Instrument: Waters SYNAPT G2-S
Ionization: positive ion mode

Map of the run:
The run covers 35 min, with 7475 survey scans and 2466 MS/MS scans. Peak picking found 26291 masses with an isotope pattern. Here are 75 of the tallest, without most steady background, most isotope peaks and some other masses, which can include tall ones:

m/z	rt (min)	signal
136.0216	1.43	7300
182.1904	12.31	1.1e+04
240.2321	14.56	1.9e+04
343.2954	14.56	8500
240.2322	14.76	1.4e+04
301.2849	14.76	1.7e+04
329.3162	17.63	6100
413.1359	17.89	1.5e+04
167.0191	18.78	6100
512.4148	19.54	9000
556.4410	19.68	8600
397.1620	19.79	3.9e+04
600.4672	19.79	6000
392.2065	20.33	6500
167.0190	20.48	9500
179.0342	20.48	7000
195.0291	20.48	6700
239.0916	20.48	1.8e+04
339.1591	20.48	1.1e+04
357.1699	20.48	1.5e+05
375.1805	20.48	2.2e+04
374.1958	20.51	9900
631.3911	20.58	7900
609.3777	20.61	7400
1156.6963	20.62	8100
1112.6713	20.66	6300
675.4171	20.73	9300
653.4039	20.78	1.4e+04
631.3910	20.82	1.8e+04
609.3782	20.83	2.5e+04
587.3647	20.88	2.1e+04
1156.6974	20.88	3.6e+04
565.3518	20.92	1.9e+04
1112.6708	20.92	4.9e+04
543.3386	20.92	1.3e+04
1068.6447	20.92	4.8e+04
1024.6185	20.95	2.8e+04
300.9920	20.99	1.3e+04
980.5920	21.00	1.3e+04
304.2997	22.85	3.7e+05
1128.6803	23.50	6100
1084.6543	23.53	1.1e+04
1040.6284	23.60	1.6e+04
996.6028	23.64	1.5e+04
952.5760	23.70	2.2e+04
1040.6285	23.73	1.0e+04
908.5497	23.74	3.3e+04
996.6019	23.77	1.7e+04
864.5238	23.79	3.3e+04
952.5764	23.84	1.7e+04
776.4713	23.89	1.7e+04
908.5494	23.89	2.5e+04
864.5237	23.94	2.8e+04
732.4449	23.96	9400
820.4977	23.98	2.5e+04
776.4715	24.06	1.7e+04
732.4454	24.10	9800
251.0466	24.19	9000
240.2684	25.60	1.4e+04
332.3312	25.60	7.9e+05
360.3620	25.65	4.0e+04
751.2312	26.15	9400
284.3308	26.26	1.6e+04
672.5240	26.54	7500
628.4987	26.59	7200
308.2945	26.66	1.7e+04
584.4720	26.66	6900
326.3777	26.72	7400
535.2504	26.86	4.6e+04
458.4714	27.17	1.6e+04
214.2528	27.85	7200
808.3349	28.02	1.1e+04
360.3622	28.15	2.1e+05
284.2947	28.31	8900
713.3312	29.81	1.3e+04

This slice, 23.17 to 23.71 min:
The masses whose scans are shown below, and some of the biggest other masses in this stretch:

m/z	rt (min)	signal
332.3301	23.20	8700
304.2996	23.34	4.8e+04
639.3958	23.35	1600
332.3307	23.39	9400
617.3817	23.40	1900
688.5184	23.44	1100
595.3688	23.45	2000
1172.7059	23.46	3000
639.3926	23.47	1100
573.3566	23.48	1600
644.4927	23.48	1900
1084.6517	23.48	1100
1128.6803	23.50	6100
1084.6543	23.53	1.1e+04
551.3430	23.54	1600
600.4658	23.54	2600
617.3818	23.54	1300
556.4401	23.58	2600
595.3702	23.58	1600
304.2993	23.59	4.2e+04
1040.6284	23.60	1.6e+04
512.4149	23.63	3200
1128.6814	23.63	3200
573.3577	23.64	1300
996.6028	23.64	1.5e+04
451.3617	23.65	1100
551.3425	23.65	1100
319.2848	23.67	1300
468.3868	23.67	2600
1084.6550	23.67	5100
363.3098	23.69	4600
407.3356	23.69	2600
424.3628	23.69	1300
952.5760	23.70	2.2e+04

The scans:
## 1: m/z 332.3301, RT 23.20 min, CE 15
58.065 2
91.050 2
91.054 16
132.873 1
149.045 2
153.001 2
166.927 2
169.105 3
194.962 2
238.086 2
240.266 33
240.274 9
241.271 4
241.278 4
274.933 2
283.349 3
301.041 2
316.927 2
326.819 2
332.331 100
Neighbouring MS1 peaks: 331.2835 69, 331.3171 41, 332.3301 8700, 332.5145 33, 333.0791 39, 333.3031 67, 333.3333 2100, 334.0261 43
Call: Tentatively Benzyl-dimethyl-tetradecylammonium, CCCCCCCCCCCCCC[N+](C)(C)Cc1ccccc1 or a related isomer (C23H42N, [M]+). Estimated probability 0.58. Likely class: Benzene and substituted derivatives. This scan alone may not settle the call.
Annotated peaks: 332.331: precursor; 240.266: C16H34N+ (C7H8 lost); 91.054: C7H7+; 58.065: C3H8N+

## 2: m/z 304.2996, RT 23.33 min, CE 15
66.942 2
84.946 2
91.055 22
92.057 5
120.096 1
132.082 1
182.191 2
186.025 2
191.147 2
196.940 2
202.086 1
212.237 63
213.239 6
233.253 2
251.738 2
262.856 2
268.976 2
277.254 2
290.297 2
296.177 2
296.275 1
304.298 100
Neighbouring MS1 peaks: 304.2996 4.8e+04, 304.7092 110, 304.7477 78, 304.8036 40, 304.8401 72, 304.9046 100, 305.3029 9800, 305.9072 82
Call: Ranked ion formulas (unconfirmed): C21H38N+ 0.61. If C21H38N+: assigned ions: 212.237 C14H30N+, 91.055 C7H7+. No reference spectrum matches.

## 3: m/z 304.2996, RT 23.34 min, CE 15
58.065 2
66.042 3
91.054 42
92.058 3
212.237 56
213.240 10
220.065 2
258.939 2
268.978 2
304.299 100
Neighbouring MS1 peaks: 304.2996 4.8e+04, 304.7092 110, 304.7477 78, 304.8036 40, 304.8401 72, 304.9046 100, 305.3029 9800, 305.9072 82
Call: Tentatively Benzododecinium, CCCCCCCCCCCC[N+](C)(C)Cc1ccccc1 or a related isomer (C21H38N, [M]+). This spectrum alone may not be enough to confirm it. Estimated probability 0.65.
Annotated peaks: 304.299: precursor; 212.237: C14H30N+ (C7H8 lost); 91.054: C7H7+

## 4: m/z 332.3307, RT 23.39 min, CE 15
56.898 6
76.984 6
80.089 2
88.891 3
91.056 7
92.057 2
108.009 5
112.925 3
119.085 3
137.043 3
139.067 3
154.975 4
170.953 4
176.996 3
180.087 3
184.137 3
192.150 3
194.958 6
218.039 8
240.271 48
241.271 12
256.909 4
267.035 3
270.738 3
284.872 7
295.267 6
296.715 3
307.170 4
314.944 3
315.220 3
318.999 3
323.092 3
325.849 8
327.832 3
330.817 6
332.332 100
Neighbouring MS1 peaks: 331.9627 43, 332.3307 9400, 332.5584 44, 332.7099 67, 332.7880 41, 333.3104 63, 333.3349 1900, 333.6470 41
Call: Best ion formula, uncertain: C23H42N+.

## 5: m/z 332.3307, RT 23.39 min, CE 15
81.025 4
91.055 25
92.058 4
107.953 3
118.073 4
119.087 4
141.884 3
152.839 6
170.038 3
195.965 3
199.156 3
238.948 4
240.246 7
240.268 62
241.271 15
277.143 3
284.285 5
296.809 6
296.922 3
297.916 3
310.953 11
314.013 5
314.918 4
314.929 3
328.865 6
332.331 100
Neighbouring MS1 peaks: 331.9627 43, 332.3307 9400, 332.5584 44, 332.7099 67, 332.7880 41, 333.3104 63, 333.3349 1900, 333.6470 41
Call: [M]+ of C23H42N; probably Benzyl-dimethyl-tetradecylammonium, CCCCCCCCCCCCCC[N+](C)(C)Cc1ccccc1 or a near isomer. Estimated probability 0.90.
Annotated peaks: 332.331: precursor; 240.268: C16H34N+ (C7H8 lost); 119.087: C9H11+; 91.055: C7H7+
Chance of each structure for C23H42N [M]+: 0.43 Benzyl-dimethyl-tetradecylammonium, CCCCCCCCCCCCCC[N+](C)(C)Cc1ccccc1; 0.57 none of these

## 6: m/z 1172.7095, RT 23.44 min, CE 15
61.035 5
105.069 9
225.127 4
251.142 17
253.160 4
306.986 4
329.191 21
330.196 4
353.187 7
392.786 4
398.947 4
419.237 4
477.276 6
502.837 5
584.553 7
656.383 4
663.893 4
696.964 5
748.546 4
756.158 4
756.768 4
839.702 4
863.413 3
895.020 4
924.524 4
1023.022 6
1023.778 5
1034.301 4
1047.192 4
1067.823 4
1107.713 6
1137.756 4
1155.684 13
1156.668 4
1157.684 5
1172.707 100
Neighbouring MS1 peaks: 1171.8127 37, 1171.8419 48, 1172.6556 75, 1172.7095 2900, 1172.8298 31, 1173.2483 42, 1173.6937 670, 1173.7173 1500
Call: Losses from the precursor: NH3 to 1155.684. No formula scored well. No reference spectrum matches.

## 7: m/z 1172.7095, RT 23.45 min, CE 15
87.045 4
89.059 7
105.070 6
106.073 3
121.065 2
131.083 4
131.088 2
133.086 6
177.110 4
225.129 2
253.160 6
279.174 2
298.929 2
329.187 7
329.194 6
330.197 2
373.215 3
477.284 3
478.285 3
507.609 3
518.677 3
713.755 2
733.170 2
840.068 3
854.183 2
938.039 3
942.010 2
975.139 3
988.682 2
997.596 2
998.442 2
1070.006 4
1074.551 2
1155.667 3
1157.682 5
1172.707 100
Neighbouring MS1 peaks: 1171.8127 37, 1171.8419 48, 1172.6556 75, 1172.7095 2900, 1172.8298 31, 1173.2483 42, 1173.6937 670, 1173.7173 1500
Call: No formula scored well. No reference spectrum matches.

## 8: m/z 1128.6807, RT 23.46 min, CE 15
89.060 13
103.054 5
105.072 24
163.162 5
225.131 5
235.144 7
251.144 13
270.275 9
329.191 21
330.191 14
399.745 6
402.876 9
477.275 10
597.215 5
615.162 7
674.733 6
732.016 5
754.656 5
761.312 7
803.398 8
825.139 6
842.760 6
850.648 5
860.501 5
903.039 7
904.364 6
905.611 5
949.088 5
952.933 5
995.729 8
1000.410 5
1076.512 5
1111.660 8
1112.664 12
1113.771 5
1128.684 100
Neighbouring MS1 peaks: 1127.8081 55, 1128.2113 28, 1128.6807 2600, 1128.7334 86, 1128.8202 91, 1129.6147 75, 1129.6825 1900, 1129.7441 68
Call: Losses from the precursor: NH3 to 1111.660. No formula scored well. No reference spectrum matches.

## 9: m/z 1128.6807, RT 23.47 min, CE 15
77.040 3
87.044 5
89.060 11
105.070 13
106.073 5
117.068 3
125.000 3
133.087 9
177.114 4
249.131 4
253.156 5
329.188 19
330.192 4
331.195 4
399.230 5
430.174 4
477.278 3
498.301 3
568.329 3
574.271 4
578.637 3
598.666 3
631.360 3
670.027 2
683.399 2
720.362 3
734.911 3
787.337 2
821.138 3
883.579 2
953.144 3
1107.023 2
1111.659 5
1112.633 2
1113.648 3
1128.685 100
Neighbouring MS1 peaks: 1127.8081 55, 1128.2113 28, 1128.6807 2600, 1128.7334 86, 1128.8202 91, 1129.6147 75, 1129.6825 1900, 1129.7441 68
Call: Losses from the precursor: NH3 to 1111.659. No formula scored well. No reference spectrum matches.

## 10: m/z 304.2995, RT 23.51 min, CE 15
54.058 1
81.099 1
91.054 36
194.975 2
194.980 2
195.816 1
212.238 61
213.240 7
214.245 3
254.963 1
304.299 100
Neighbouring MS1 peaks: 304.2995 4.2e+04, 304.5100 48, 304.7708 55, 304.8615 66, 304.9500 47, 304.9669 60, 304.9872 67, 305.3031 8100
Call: Tentatively Benzododecinium, CCCCCCCCCCCC[N+](C)(C)Cc1ccccc1 or a related isomer (C21H38N, [M]+). This spectrum alone may not be enough to confirm it. Estimated probability 0.65.
Annotated peaks: 304.299: precursor; 212.238: C14H30N+ (C7H8 lost); 91.054: C7H7+

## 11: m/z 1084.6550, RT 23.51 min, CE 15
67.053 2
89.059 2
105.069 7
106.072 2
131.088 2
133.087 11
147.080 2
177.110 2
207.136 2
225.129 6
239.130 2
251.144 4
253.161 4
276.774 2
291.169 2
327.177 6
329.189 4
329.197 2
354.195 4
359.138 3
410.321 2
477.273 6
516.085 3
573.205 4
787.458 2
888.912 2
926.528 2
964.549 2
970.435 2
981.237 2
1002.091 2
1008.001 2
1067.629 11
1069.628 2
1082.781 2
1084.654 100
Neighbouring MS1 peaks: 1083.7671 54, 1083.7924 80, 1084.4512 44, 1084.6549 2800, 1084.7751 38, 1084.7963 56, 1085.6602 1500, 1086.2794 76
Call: Losses from the precursor: NH3 to 1067.629. No formula scored well. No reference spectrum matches.

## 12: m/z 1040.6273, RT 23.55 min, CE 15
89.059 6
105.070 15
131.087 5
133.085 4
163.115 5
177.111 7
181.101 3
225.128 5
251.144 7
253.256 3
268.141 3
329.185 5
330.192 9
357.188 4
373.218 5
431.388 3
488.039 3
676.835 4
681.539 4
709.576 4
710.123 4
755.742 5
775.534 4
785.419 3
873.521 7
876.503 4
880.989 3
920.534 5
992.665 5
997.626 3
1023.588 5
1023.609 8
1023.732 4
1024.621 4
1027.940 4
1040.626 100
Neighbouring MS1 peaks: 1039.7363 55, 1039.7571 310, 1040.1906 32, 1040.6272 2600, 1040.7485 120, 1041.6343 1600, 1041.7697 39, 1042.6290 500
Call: Losses from the precursor: HNCO to 997.626. No formula scored well. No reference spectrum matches.

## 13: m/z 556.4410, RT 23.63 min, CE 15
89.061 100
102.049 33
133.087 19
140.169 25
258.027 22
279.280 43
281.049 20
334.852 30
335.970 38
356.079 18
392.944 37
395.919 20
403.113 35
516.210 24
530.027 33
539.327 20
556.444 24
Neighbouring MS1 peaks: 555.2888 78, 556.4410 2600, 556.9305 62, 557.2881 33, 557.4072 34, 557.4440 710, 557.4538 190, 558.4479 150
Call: Best ion formula, uncertain: C28H62NO9+. Some main peaks are unassigned, so the spectrum may be mixed.

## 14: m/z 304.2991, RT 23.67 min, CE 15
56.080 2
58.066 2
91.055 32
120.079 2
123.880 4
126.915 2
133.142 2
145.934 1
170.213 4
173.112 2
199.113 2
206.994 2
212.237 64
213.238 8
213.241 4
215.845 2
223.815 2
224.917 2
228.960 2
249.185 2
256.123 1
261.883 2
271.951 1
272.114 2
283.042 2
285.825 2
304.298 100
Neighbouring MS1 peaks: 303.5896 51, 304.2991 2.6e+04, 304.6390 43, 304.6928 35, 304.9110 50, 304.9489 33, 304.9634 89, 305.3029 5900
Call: Best ion formula, uncertain: C21H38N+. This spectrum alone may not be enough to confirm it. Estimated probability 0.62.
Annotated peaks: 304.298: precursor; 212.237: C14H30N+ (C7H8 lost); 91.055: C7H7+
Chance of each structure for C21H38N [M]+: 0.47 Benzododecinium, CCCCCCCCCCCC[N+](C)(C)Cc1ccccc1; 0.53 none of these

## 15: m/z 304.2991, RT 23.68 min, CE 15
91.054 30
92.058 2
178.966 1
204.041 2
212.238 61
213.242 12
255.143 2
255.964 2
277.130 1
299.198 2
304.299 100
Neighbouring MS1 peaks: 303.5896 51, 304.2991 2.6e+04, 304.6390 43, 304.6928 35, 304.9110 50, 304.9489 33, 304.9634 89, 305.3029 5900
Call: Tentatively Benzododecinium, CCCCCCCCCCCC[N+](C)(C)Cc1ccccc1 or a related isomer (C21H38N, [M]+). Estimated probability 0.54. Likely class: Benzene and substituted derivatives.
Annotated peaks: 304.299: precursor; 212.238: C14H30N+ (C7H8 lost); 91.054: C7H7+

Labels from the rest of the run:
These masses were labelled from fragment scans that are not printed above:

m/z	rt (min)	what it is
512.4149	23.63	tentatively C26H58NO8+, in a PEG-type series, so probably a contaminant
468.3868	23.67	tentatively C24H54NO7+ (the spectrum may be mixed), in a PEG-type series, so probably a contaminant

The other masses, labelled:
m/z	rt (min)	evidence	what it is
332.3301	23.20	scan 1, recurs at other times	tentatively Benzyl-dimethyl-tetradecylammonium or an isomer, C23H42N [M]+, usually a lab contaminant (perhaps background, or a peak's tail)
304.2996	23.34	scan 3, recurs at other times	tentatively Benzododecinium or an isomer, C21H38N [M]+, usually a lab contaminant (perhaps background, or a peak's tail)
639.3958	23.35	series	probably an ethoxylated polymer, in a series 44.026 Da apart in neutral mass
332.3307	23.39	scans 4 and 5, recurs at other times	likely Benzyl-dimethyl-tetradecylammonium or an isomer, C23H42N [M]+, usually a lab contaminant (perhaps background, or a peak's tail)
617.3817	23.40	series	probably an ethoxylated polymer, in a series 44.026 Da apart in neutral mass
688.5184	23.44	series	probably an ethoxylated polymer, in a series 44.026 Da apart in neutral mass
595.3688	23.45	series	probably an ethoxylated polymer, in a series 44.026 Da apart in neutral mass
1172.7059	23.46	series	probably an ethoxylated polymer, in a series 44.026 Da apart in neutral mass
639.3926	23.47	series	probably an ethoxylated polymer, in a series 44.026 Da apart in neutral mass
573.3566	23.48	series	probably an ethoxylated polymer, in a series 44.026 Da apart in neutral mass
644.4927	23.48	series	probably an ethoxylated polymer, in a series 44.026 Da apart in neutral mass
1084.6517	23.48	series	probably an ethoxylated polymer, in a series 44.026 Da apart in neutral mass
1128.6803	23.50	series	probably an ethoxylated polymer, in a series 44.026 Da apart in neutral mass
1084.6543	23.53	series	probably an ethoxylated polymer, in a series 44.026 Da apart in neutral mass
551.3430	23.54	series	probably an ethoxylated polymer, in a series 44.026 Da apart in neutral mass
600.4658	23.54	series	probably an ethoxylated polymer, in a series 44.026 Da apart in neutral mass
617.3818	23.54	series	probably an ethoxylated polymer, in a series 44.026 Da apart in neutral mass
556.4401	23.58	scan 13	tentatively C28H62NO9+ (the spectrum may be mixed), in a PEG-type series, so probably a contaminant
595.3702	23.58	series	probably an ethoxylated polymer, in a series 44.026 Da apart in neutral mass
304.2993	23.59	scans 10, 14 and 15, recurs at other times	tentatively Benzododecinium or an isomer, C21H38N [M]+, usually a lab contaminant (perhaps background, or a peak's tail)
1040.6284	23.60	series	probably an ethoxylated polymer, in a series 44.026 Da apart in neutral mass
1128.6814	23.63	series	probably an ethoxylated polymer, in a series 44.026 Da apart in neutral mass
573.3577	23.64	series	probably an ethoxylated polymer, in a series 44.026 Da apart in neutral mass
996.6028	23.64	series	probably an ethoxylated polymer, in a series 44.026 Da apart in neutral mass
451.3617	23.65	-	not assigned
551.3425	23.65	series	probably an ethoxylated polymer, in a series 44.026 Da apart in neutral mass
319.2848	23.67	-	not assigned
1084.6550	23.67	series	probably an ethoxylated polymer, in a series 44.026 Da apart in neutral mass
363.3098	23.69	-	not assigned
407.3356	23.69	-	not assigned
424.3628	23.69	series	probably an ethoxylated polymer, in a series 44.026 Da apart in neutral mass
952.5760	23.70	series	probably an ethoxylated polymer, in a series 44.026 Da apart in neutral mass